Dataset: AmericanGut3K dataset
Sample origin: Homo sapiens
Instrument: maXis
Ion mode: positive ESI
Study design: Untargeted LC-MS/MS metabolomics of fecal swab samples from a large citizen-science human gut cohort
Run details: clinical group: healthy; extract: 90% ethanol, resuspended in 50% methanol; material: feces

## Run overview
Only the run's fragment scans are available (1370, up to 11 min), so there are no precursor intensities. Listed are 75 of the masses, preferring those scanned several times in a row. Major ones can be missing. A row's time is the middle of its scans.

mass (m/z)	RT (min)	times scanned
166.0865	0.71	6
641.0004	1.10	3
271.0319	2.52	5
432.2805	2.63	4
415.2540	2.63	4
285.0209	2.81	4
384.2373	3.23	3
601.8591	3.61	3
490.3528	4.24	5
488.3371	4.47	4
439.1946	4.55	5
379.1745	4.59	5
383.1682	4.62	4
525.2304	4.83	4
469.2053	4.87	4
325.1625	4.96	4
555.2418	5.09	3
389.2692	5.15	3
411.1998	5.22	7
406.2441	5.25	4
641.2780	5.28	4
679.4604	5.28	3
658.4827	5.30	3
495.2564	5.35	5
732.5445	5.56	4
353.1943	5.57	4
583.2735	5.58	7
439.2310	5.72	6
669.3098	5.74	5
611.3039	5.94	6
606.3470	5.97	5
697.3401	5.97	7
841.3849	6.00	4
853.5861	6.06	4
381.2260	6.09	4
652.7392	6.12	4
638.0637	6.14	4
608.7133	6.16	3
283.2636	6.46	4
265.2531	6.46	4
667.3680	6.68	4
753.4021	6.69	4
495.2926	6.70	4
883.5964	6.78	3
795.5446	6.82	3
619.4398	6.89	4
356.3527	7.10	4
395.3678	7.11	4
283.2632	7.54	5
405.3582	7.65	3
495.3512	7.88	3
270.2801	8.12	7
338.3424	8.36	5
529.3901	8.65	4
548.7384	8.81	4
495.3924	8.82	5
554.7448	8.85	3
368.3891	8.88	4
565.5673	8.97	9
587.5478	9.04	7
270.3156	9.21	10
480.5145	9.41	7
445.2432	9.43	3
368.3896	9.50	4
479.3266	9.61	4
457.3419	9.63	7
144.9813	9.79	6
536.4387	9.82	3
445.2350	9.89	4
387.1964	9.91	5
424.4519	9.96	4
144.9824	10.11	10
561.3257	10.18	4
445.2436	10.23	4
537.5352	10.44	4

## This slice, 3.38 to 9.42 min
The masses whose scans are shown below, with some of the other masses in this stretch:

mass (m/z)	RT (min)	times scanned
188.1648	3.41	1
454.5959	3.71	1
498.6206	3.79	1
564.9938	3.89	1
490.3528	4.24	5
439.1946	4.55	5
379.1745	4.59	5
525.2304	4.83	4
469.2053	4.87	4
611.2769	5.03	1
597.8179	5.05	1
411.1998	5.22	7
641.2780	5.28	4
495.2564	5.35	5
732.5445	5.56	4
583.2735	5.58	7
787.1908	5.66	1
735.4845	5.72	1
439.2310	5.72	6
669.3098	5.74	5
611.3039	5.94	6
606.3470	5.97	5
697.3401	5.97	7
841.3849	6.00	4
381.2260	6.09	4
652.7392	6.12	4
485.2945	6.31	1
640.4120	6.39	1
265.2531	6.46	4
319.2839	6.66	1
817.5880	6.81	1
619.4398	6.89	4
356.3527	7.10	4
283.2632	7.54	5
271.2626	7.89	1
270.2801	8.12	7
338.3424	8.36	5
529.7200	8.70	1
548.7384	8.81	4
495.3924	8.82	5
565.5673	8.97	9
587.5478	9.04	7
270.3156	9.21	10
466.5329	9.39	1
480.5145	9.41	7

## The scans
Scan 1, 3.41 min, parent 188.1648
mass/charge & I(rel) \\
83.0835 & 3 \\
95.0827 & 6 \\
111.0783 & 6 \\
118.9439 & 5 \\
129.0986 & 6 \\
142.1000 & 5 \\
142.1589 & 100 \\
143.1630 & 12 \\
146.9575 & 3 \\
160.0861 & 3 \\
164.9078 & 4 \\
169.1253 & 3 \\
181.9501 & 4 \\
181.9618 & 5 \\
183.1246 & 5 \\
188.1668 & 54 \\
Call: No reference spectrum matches. Tentative formulas, best first: C10H22NO2+ 0.10. Losses from the precursor: CH2O2 to 142.1589. By mass alone: 142.1589 C9H20N+.

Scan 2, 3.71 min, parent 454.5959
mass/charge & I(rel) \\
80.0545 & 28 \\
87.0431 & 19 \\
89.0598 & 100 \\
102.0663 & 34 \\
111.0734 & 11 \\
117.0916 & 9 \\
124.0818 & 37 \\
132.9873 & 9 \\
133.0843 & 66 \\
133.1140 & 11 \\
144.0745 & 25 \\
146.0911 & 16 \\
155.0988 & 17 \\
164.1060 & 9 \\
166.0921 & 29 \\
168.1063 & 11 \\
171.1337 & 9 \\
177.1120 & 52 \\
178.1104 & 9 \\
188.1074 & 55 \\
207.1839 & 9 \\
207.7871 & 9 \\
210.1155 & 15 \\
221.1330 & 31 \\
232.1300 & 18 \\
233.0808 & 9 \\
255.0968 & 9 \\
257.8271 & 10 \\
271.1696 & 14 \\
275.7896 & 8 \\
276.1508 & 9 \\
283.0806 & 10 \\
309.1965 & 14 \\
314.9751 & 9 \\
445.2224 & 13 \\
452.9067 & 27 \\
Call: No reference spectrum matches. Formula: undetermined. By mass alone: 146.0911 C5H12N3O2+, 117.0916 C6H13O2+, 89.0598 C4H9O2+, 87.0431 C4H7O2+.

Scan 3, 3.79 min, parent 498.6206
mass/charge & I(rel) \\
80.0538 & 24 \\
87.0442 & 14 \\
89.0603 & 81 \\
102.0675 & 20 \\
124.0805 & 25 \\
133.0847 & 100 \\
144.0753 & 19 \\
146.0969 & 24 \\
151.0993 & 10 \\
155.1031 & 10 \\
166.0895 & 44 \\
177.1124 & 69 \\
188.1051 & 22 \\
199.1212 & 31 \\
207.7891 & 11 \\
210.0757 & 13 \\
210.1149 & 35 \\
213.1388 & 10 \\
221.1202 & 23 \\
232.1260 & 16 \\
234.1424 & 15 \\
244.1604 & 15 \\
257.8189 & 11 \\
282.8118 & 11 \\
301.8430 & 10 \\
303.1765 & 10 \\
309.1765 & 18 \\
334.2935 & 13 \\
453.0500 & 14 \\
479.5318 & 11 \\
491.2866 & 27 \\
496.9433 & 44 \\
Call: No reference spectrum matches. Formula: undetermined. By mass alone: 146.0969 C10H12N+, 89.0603 C4H9O2+, 87.0442 C4H7O2+.

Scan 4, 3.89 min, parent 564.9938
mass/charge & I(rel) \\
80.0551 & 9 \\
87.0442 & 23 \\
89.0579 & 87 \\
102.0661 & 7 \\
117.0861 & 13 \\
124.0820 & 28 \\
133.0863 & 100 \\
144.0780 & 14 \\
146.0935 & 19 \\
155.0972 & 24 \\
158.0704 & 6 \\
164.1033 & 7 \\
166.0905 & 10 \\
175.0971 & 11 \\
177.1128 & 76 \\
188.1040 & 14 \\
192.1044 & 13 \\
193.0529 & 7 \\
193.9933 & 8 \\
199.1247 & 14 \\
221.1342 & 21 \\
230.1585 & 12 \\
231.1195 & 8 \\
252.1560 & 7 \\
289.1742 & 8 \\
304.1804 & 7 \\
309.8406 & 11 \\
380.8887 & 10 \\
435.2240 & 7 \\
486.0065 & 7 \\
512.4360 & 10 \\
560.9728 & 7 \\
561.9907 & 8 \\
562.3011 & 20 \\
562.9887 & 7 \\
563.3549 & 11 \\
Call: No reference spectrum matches. Formula: undetermined. By mass alone: 158.0704 C9H8N3+, 133.0863 C6H13O3+, 87.0442 C4H7O2+.

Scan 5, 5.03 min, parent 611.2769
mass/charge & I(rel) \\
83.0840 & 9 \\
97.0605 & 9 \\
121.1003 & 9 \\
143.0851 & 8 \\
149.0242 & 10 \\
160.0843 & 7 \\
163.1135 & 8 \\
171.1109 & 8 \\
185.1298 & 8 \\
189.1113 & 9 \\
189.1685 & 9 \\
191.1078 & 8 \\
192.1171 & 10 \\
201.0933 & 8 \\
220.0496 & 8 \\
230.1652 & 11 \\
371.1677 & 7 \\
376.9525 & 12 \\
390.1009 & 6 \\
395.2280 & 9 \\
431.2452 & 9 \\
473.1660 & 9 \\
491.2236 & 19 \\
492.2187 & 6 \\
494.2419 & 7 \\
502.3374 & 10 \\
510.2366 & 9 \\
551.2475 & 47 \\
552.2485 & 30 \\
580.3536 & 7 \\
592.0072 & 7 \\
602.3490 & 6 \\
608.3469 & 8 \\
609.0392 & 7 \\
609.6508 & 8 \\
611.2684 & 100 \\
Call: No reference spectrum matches. Formula: undetermined. By mass alone: 143.0851 C11H11+, 121.1003 C9H13+.

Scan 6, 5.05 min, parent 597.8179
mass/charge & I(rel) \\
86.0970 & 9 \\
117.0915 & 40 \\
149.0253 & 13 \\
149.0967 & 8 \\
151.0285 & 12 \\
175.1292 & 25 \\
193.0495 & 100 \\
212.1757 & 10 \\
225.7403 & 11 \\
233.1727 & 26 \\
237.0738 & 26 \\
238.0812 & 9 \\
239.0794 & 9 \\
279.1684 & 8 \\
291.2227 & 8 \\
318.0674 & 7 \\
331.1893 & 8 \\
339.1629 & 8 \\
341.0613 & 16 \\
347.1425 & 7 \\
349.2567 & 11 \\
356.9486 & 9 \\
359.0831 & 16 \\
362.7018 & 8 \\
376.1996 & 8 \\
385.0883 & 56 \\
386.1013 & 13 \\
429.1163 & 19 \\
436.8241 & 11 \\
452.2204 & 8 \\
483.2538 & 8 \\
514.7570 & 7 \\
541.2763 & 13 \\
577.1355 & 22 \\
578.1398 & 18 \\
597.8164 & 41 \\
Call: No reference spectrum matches. Formula: undetermined. By mass alone: 149.0967 C10H13O+, 117.0915 C6H13O2+, 86.0970 C5H12N+.

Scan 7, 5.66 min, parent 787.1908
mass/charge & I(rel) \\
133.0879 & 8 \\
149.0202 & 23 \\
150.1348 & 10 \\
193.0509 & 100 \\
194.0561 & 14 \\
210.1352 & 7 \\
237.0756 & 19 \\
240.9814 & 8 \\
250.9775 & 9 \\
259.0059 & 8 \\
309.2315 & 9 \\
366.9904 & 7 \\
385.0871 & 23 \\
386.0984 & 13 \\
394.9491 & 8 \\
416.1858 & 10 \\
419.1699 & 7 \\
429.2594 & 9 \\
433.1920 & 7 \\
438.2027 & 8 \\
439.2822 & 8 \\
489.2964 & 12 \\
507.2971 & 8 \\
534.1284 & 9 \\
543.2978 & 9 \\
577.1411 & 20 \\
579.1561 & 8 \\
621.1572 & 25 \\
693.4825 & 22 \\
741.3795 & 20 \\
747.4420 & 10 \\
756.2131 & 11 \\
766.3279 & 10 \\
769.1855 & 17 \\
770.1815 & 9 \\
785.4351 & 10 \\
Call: Ion formula probably C40H35O17+. This scan alone may not settle the call.

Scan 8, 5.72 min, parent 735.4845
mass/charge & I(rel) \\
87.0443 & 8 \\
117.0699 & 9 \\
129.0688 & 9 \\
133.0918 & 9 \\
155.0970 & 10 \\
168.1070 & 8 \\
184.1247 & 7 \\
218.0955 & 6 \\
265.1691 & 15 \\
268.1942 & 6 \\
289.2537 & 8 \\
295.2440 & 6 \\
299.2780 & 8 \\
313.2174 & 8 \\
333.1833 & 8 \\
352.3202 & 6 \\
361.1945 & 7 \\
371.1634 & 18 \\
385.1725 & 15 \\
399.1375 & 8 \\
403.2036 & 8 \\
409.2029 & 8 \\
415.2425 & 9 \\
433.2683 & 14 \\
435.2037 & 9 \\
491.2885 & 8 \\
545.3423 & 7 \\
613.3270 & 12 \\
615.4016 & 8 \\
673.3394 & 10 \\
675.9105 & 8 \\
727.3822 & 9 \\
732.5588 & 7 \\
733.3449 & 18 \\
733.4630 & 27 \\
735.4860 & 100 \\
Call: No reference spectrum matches. Formula: undetermined. By mass alone: 129.0688 C10H9+, 117.0699 C9H9+, 87.0443 C4H7O2+.

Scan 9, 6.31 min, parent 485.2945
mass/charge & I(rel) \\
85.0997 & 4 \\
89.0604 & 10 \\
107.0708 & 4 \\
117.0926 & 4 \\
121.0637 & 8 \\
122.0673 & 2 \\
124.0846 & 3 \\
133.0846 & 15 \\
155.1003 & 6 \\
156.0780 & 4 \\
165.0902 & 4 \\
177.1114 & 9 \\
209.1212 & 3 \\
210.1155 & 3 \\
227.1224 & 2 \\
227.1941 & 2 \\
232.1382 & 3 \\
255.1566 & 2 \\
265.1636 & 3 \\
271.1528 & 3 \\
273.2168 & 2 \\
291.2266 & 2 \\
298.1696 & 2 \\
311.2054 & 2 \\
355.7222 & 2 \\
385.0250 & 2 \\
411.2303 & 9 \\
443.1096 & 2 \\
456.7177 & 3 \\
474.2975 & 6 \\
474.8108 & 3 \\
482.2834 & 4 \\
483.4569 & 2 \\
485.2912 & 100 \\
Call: Ion formula probably C22H45O11+. Possibly formed in the source.

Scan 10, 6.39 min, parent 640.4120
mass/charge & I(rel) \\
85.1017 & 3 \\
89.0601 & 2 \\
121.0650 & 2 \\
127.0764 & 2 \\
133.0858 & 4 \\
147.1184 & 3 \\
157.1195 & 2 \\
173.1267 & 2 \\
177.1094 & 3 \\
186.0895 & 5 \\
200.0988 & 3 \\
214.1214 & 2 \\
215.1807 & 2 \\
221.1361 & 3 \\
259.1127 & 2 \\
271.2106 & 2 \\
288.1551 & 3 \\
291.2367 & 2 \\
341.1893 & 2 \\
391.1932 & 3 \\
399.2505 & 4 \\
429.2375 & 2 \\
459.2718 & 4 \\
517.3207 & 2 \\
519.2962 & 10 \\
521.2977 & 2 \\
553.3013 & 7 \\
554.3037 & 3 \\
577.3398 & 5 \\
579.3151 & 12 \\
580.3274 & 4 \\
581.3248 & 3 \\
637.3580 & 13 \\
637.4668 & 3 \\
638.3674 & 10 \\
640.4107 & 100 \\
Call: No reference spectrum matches. Formula: undetermined. By mass alone: 121.0650 C8H9O+, 89.0601 C4H9O2+, 85.1017 C6H13+.

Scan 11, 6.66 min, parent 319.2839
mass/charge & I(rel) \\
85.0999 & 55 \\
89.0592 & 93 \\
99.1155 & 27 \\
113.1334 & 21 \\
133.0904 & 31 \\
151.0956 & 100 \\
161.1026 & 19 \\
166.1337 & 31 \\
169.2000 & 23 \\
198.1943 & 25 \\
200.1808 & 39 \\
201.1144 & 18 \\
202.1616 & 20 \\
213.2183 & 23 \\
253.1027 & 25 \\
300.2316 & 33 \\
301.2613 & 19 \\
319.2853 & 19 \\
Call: Ion C18H39O4+, likely [M+H]+ of C18H38O4; structure open.

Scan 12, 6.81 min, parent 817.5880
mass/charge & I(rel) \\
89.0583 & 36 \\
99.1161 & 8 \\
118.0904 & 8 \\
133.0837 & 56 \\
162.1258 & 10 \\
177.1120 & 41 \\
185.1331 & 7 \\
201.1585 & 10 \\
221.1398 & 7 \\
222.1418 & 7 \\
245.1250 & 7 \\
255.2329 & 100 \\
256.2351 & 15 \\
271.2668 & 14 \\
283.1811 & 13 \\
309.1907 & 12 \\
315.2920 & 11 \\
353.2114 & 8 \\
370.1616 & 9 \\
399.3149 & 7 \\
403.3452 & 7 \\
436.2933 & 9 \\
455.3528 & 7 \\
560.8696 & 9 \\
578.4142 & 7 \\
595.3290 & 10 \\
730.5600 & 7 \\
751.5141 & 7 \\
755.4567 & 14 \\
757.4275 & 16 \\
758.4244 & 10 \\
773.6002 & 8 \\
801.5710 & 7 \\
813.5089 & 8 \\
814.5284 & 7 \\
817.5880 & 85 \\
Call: Ion formula probably C41H85O15+. This ion alone may not settle the call.

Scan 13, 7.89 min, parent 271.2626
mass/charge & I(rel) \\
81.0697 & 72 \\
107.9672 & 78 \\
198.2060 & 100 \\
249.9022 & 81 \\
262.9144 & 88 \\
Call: Ion formula probably C17H35O2+.

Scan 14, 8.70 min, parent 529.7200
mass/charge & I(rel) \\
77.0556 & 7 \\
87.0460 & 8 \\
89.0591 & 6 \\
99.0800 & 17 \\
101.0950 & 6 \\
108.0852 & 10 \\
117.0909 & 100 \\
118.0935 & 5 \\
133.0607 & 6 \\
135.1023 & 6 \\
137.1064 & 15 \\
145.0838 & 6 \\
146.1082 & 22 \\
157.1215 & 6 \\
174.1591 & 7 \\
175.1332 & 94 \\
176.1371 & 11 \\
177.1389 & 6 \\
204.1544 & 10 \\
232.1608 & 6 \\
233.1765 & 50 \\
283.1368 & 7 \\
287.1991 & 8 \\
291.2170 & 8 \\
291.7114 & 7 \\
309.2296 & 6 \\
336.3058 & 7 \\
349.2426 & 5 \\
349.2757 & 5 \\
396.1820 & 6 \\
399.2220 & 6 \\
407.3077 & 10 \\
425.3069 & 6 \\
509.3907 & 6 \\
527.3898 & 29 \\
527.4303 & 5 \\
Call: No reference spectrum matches. Formula: undetermined. By mass alone: 174.1591 C8H20N3O+, 137.1064 C8H13N2+, 135.1023 C6H15O3+, 89.0591 C4H9O2+.

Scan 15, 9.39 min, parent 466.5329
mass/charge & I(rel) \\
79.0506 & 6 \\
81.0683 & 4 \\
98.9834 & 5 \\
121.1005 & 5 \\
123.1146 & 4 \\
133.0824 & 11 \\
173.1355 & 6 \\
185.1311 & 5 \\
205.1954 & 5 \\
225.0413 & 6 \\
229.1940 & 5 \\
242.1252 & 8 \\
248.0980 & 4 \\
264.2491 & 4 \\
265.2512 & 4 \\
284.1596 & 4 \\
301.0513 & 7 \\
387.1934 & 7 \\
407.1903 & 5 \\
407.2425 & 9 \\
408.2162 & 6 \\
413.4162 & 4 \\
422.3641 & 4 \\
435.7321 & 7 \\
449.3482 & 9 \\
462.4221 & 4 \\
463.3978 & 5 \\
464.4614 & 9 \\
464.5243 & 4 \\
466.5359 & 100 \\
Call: Ion formula probably C32H68N+. This scan alone may not settle the call.

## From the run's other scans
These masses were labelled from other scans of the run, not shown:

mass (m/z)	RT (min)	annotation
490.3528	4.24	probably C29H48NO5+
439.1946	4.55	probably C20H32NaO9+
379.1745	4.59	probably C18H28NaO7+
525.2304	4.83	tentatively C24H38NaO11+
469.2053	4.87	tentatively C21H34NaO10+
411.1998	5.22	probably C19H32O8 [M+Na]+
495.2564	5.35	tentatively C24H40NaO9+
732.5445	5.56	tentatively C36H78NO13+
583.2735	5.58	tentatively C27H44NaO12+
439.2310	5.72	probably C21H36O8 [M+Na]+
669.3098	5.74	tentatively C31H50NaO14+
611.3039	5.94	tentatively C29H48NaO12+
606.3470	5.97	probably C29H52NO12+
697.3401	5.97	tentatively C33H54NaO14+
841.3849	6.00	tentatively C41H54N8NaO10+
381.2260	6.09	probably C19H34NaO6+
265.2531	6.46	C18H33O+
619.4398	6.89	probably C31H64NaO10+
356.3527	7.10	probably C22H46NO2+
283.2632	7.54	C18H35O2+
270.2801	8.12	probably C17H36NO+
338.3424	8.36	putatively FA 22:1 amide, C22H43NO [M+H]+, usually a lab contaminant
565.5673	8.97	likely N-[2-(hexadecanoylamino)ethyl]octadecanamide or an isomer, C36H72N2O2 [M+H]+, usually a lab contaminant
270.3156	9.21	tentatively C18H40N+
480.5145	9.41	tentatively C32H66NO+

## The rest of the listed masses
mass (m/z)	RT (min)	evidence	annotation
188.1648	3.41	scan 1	unknown
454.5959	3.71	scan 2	unknown
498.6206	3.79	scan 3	unknown
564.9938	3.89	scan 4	unknown
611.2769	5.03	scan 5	unknown
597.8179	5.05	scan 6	unknown
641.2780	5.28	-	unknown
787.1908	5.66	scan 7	tentatively C40H35O17+
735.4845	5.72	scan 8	unknown
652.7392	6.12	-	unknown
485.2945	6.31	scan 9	tentatively C22H45O11+, in a PEG-type series, so probably a contaminant
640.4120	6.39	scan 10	unknown
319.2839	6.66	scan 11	probably C18H38O4 [M+H]+
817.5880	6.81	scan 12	tentatively C41H85O15+
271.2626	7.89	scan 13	tentatively C17H35O2+
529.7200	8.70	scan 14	unknown
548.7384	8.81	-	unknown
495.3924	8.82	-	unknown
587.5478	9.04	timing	probably [M+Na]+ of the molecule that gives 565.5673 (likely N-[2-(hexadecanoylamino)ethyl]octadecanamide or an isomer), usually a lab contaminant
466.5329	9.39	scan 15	tentatively C32H68N+

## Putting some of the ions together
- At 8.97 min, 2 masses probably come from one molecule, likely N-[2-(hexadecanoylamino)ethyl]octadecanamide or an isomer (C36H72N2O2), usually a lab contaminant: 565.5673 [M+H]+ and 587.5478 [M+Na]+.